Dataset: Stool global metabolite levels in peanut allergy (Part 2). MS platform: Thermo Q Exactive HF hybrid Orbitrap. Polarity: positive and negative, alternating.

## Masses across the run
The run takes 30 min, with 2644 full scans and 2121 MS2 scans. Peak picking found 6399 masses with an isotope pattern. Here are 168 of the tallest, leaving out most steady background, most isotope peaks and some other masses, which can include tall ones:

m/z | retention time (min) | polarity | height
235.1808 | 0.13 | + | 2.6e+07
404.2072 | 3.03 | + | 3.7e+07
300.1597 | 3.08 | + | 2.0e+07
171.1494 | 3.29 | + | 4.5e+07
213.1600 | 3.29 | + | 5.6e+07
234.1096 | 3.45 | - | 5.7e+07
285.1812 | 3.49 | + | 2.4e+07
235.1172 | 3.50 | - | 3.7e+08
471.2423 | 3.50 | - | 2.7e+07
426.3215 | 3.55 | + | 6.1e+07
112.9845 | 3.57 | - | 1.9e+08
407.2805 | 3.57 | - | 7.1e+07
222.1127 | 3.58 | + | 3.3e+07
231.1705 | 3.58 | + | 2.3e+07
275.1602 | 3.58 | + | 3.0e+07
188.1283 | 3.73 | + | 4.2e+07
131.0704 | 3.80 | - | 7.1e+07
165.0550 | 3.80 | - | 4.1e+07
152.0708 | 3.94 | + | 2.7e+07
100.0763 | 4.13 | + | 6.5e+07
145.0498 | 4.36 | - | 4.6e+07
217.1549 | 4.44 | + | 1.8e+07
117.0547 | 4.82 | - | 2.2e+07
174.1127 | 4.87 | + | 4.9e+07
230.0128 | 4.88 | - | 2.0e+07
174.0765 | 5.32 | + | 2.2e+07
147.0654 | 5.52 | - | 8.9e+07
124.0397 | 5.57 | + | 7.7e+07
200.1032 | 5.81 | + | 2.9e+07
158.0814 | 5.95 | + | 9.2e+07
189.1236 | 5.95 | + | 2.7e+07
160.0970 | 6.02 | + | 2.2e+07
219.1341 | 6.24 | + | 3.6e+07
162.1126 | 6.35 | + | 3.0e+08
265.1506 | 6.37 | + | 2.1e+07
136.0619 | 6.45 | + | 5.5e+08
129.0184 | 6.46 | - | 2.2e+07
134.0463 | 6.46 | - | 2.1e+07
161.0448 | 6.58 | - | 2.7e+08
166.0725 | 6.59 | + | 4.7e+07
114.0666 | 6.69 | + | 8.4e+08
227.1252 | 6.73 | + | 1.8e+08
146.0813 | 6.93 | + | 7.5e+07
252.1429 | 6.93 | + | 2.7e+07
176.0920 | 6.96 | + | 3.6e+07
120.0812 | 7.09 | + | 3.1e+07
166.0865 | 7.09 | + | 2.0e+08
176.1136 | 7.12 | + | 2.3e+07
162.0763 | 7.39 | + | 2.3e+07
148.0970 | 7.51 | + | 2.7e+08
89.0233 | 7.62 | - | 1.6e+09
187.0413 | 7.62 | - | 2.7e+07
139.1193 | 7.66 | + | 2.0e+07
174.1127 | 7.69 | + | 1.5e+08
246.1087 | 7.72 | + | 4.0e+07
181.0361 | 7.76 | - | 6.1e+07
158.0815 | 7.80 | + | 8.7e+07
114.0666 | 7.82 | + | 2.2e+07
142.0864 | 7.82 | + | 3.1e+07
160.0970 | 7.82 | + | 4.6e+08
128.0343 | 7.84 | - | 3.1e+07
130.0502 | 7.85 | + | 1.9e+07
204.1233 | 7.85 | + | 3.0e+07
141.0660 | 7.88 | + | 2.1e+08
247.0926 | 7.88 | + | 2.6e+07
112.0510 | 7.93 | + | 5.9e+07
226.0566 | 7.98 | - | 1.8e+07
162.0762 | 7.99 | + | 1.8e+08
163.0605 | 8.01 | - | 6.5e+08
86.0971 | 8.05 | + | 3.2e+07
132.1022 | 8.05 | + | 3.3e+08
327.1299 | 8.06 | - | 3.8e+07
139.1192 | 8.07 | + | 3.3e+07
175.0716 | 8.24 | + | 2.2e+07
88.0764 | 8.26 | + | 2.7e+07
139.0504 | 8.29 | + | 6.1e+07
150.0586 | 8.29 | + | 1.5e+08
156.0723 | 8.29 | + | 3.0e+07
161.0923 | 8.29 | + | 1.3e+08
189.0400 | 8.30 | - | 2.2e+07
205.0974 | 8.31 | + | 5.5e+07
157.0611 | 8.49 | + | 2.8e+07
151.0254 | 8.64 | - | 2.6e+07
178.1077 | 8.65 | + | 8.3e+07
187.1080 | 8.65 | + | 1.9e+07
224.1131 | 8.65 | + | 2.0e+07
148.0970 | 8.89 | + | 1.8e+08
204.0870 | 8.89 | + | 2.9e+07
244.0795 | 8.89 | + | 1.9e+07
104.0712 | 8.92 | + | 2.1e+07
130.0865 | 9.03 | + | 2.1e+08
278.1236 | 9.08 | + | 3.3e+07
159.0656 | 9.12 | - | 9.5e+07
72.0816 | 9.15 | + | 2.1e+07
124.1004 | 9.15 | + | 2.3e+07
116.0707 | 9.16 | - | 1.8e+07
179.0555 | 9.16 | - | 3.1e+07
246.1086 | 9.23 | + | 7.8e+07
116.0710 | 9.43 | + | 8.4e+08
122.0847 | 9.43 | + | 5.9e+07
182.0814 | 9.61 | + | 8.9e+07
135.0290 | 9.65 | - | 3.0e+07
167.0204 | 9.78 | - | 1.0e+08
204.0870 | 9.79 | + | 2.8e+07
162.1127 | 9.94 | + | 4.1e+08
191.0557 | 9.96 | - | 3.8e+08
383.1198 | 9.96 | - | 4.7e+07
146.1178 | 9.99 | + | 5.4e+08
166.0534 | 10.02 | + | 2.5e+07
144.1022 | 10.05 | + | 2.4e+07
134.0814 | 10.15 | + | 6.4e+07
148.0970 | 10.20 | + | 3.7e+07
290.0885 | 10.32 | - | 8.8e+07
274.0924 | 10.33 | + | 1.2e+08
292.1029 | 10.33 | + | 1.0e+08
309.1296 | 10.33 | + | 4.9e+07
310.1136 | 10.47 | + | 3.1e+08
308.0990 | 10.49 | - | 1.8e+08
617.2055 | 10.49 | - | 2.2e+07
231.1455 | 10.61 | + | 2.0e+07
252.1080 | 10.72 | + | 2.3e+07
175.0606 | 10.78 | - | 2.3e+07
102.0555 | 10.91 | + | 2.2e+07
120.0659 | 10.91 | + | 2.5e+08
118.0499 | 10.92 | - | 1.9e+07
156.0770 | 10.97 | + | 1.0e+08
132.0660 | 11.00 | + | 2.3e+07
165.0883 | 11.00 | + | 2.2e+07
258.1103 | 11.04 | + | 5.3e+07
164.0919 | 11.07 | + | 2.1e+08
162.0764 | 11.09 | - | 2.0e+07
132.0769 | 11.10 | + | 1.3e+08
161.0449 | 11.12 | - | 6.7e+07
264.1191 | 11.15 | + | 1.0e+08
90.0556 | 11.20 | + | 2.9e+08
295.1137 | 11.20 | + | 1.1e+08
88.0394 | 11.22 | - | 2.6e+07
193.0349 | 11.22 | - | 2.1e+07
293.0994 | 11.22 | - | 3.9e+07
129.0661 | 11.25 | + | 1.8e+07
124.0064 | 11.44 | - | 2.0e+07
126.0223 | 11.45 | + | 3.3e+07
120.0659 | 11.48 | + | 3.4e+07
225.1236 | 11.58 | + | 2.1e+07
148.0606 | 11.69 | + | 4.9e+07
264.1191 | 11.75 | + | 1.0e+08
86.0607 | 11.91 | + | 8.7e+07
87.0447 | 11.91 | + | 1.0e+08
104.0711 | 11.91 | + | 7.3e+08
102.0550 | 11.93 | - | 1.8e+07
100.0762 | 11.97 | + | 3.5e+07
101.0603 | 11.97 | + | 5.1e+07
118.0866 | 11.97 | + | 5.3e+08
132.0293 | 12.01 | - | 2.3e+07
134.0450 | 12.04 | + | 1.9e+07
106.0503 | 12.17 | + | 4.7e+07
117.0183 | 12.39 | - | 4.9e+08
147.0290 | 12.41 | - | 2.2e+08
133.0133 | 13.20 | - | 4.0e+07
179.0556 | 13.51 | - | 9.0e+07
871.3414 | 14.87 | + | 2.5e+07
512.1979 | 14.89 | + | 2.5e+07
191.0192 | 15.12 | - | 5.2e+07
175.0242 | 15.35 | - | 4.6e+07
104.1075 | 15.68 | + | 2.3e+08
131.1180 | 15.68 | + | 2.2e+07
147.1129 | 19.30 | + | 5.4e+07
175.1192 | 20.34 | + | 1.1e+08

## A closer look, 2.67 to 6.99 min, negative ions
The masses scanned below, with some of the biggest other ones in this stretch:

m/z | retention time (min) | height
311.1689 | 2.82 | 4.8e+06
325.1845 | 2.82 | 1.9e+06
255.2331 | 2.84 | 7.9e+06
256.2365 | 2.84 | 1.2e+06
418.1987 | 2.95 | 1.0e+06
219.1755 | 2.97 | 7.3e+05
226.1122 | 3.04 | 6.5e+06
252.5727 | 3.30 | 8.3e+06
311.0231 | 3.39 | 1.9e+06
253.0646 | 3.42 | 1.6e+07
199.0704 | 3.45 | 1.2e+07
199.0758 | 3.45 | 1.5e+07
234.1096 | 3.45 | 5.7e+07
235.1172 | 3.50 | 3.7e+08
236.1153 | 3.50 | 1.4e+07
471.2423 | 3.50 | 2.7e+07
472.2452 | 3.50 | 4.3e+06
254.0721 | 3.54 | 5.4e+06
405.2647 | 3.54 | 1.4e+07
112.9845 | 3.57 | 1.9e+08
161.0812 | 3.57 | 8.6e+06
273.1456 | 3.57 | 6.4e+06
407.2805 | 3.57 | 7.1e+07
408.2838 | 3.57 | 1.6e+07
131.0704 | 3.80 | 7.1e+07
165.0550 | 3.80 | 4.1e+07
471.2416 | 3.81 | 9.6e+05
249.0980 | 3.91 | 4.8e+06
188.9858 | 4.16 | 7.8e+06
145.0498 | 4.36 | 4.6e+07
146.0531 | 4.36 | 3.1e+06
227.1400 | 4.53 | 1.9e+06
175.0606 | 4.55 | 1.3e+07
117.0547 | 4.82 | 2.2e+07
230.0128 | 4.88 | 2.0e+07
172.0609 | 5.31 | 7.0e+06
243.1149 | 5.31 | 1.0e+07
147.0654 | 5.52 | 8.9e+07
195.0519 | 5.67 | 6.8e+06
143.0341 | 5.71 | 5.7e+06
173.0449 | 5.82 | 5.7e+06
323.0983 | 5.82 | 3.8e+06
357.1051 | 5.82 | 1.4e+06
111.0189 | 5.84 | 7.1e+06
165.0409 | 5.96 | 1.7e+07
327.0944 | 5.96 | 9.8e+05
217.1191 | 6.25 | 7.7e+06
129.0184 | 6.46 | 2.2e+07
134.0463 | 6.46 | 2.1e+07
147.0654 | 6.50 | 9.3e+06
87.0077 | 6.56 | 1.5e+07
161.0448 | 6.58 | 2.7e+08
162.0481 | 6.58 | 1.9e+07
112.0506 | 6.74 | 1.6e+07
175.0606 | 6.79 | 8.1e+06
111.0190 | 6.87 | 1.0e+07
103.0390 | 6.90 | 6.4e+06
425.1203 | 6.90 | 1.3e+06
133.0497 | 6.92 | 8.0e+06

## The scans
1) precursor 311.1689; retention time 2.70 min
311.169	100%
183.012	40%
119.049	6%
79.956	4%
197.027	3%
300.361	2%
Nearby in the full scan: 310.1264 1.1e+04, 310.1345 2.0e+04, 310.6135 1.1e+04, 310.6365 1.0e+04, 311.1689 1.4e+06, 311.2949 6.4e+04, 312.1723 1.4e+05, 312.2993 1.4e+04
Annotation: Assigned ions: 197.027 C9H9O3S-, 183.012 C8H7O3S-. Likely formula C17H28O3S ([M-H]-, ion C17H27O3S-). Class: Benzene and substituted derivatives.
Ranked candidates for C17H28O3S [M-H]-:
  0.09 4-undecan-4-ylbenzenesulfonic acid, CCCCCCCC(CCC)c1ccc(S(=O)(=O)O)cc1 (in silico)
  0.07 4-undecan-3-ylbenzenesulfonic acid, CCCCCCCCC(CC)c1ccc(S(=O)(=O)O)cc1
  0.06 C11-LAS, CCCCCCC(CCCC)c1ccc(S(=O)(=O)O)cc1
  0.78 not listed

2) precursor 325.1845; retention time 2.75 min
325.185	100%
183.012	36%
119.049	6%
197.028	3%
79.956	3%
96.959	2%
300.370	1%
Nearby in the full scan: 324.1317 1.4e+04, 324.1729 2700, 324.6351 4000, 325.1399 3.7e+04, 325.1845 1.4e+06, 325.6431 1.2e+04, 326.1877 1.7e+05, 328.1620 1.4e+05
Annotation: Peaks explained: 197.028 C9H9O3S-, 183.012 C8H7O3S-. Likely formula C18H30O3S ([M-H]-, ion C18H29O3S-). Class: Benzene and substituted derivatives.
Ranked candidates for C18H30O3S [M-H]-:
  0.14 4-dodecan-3-ylbenzenesulfonic acid, CCCCCCCCCC(CC)c1ccc(S(=O)(=O)O)cc1
  0.05 2-dodecan-3-ylbenzenesulfonic acid, CCCCCCCCCC(CC)c1ccccc1S(=O)(=O)O
  0.05 4-dodecan-2-ylbenzenesulfonic acid, CCCCCCCCCCC(C)c1ccc(S(=O)(=O)O)cc1
  0.76 not listed

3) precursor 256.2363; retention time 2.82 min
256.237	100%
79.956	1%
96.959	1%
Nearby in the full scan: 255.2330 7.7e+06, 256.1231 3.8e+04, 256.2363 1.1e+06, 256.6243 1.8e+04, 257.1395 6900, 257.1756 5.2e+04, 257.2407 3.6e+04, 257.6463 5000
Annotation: Best ion formula, uncertain: C16H31O2-. What was isolated is the M+1 isotope of that ion.

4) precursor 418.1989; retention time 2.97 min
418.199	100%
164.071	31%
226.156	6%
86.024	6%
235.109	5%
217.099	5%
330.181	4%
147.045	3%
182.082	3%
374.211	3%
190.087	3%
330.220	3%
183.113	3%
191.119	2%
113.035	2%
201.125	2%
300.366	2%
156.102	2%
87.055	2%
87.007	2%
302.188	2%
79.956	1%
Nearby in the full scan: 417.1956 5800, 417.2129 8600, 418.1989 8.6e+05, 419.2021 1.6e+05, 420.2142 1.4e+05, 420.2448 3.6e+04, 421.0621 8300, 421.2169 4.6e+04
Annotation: Assigned ions: 235.109 C12H15N2O3-, 226.156 C11H20N3O2-, 217.099 C12H13N2O2-, 182.082 C9H12NO3-, 164.071 C9H10NO2-, 147.045 C9H7O2-. Likely formula C21H29N3O6 ([M-H]-, ion C21H28N3O6-).

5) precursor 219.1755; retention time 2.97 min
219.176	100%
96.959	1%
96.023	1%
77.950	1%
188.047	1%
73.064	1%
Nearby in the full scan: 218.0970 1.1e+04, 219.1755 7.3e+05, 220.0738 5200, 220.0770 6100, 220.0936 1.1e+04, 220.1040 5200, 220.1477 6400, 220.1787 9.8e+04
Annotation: Best ion formula, uncertain: C15H23O-.

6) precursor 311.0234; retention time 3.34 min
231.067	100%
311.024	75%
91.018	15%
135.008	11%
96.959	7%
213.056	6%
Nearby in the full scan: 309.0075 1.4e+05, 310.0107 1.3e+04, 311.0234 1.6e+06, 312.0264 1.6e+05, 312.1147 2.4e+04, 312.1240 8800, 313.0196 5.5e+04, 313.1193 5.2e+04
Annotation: Precursor loses SO3 to 231.067. Peaks explained: 231.067 C13H11O4-, 213.056 C13H9O3-. Best ion formula, uncertain: C13H11O7S-.

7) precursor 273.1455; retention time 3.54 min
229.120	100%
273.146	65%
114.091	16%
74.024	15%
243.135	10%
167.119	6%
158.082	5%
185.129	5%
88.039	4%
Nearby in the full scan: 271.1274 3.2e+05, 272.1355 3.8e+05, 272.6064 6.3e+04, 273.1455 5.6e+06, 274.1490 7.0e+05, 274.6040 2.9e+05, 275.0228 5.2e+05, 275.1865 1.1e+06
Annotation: Fragment formulas: 243.135 C11H19N2O4-, 229.120 C10H17N2O4-, 167.119 C9H15N2O-, 158.082 C7H12NO3-. Best ion formula, uncertain: C12H21N2O5-. Class: Carboxylic acids and derivatives.
Ranked candidates for C12H22N2O5 [M-H]-:
  0.15 2-(6-acetamidohexanoylamino)-3-hydroxybutanoic acid, CC(=O)NCCCCCC(=O)NC(C(=O)O)C(C)O
  0.85 not listed

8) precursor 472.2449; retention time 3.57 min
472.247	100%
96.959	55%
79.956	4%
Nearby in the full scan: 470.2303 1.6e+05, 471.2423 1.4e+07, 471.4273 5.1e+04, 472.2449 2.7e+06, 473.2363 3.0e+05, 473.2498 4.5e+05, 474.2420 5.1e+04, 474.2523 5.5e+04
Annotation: Ion formula C24H39O7S-; adduct and structure open. What was isolated is the M+1 isotope of that ion.

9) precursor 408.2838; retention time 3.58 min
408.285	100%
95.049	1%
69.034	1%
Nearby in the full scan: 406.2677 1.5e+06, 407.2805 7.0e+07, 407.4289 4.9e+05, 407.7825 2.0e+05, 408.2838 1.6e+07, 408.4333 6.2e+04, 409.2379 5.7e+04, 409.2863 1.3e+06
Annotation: Ion formula C24H39O5-; adduct and structure open. What was isolated is the M+1 isotope of that ion.

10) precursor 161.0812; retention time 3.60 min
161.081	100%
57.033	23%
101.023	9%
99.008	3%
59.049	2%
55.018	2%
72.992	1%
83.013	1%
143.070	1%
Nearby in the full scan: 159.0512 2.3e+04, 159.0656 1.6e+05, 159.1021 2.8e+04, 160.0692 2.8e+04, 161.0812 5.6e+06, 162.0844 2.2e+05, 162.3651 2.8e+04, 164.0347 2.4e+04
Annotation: Best ion formula, uncertain: C7H13O4-.

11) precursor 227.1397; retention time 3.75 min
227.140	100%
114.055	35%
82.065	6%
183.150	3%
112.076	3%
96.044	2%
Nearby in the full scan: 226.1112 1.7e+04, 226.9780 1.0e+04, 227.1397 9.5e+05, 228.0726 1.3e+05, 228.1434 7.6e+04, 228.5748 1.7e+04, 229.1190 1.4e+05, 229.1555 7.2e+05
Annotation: Best ion formula, uncertain: C11H19N2O3-. Possibly formed in the source.

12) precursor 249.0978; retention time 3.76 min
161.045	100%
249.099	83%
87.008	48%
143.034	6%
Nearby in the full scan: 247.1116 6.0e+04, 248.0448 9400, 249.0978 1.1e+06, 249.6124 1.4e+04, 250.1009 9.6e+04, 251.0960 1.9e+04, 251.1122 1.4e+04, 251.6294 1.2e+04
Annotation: Fragment formulas: 161.045 C6H9O5-, 143.034 C6H7O4-. Best ion formula, uncertain: C10H17O7-.

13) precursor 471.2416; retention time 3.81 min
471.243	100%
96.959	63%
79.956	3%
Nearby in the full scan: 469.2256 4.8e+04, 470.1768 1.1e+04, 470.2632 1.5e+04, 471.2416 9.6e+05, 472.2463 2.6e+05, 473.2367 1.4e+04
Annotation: Best ion formula, uncertain: C24H39O7S-.

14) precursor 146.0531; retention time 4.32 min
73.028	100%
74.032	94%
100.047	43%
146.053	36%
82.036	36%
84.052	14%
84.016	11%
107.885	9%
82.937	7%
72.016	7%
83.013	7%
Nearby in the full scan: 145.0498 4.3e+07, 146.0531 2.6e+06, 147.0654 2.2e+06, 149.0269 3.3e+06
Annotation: Precursor loses CH2O2 to 100.047, CH2O2 + H2O to 82.036.

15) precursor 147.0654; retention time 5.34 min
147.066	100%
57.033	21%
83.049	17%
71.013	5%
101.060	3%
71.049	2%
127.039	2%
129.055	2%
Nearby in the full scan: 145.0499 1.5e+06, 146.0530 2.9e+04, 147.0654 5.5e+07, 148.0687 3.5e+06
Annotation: Precursor loses H2O to 129.055, CH2O2 to 101.060, CH2O2 + H2O to 83.049. Ion formula C6H11O4-; adduct and structure open. This scan alone may not settle the call.

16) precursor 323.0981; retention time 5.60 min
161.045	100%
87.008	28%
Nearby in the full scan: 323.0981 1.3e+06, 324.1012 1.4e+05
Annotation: Precursor loses C6H10O5 to 161.045. Best ion formula, uncertain: C12H19O10-.

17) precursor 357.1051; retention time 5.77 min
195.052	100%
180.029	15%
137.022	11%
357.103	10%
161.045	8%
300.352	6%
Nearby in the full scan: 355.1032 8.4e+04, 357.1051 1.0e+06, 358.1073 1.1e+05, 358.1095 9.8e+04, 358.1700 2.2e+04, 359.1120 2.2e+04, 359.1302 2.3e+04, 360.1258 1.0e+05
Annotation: Precursor loses C6H10O5 to 195.052. Ranked ion formulas (unconfirmed): C13H17N4O8- 0.70. The first would be C13H18N4O8 as [M-H]-.

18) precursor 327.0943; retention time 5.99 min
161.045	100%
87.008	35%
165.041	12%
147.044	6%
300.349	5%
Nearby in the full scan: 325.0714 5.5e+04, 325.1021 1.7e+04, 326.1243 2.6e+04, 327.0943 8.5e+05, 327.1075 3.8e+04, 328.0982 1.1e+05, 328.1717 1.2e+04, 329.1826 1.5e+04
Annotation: Precursor loses C6H10O5 to 165.041. Ranked ion formulas (unconfirmed): C12H15N4O7- 0.47.

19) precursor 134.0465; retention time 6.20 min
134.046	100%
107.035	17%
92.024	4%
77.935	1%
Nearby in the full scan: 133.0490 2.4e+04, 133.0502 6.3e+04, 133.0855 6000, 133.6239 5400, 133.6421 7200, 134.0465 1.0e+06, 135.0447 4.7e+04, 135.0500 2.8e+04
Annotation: Precursor loses HCN to 107.035. Ranked ion formulas (unconfirmed): C4H8NO4- 0.26.

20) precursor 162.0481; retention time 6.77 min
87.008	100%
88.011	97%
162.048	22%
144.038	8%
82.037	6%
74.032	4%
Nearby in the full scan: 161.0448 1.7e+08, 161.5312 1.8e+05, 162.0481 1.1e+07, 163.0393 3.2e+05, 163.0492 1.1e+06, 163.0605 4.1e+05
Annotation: Best ion formula, uncertain: C6H9O5-. What was isolated is the M+1 isotope of that ion.

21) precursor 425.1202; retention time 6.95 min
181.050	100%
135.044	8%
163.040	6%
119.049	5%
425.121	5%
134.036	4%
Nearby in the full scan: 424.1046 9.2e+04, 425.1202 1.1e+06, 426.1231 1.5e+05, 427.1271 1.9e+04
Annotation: Unknown.

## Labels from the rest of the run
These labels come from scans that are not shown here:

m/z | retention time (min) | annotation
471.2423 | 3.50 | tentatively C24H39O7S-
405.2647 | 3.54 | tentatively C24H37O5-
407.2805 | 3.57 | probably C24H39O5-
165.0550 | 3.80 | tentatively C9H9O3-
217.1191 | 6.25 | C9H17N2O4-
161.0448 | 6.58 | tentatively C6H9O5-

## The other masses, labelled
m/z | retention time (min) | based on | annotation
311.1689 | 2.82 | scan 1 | probably C17H28O3S [M-H]-
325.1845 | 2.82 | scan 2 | probably C18H30O3S [M-H]-
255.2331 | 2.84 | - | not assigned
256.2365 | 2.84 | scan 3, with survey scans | probably an isotope peak of 255.2331
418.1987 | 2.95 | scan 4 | probably C21H29N3O6 [M-H]-
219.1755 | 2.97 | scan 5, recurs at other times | tentatively C15H23O- (perhaps background, or a peak's tail)
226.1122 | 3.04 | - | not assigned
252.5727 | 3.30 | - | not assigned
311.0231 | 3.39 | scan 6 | tentatively C13H11O7S-
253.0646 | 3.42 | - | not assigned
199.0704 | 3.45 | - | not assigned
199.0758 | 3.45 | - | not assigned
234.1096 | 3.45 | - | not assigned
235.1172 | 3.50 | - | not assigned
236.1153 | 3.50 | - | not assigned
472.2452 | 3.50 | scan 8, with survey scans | probably an isotope peak of 471.2423
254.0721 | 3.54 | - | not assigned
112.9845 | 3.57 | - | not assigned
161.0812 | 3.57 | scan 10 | tentatively C7H13O4-
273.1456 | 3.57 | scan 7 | tentatively C12H21N2O5-
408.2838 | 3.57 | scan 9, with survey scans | probably an isotope peak of 407.2805
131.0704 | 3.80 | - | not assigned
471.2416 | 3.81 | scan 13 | tentatively C24H39O7S-
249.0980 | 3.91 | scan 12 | tentatively C10H17O7-
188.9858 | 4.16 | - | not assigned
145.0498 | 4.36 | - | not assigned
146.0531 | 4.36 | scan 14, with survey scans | probably an isotope peak of 145.0498
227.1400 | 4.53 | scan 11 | tentatively C11H19N2O3-
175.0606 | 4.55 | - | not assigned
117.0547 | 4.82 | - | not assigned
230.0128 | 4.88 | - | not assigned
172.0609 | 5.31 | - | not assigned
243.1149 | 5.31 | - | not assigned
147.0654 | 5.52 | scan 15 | probably C6H11O4-
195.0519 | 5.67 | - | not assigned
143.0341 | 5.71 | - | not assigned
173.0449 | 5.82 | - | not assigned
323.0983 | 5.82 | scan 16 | tentatively C12H19O10-
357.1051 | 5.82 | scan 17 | not assigned
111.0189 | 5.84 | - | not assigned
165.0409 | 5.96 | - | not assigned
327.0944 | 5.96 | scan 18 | not assigned
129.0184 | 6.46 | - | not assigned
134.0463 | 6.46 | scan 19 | not assigned
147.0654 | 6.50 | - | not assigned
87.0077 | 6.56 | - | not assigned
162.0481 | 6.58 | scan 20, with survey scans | probably an isotope peak of 161.0448
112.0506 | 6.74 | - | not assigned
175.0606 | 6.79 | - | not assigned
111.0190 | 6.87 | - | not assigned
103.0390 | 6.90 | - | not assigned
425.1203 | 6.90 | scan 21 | not assigned
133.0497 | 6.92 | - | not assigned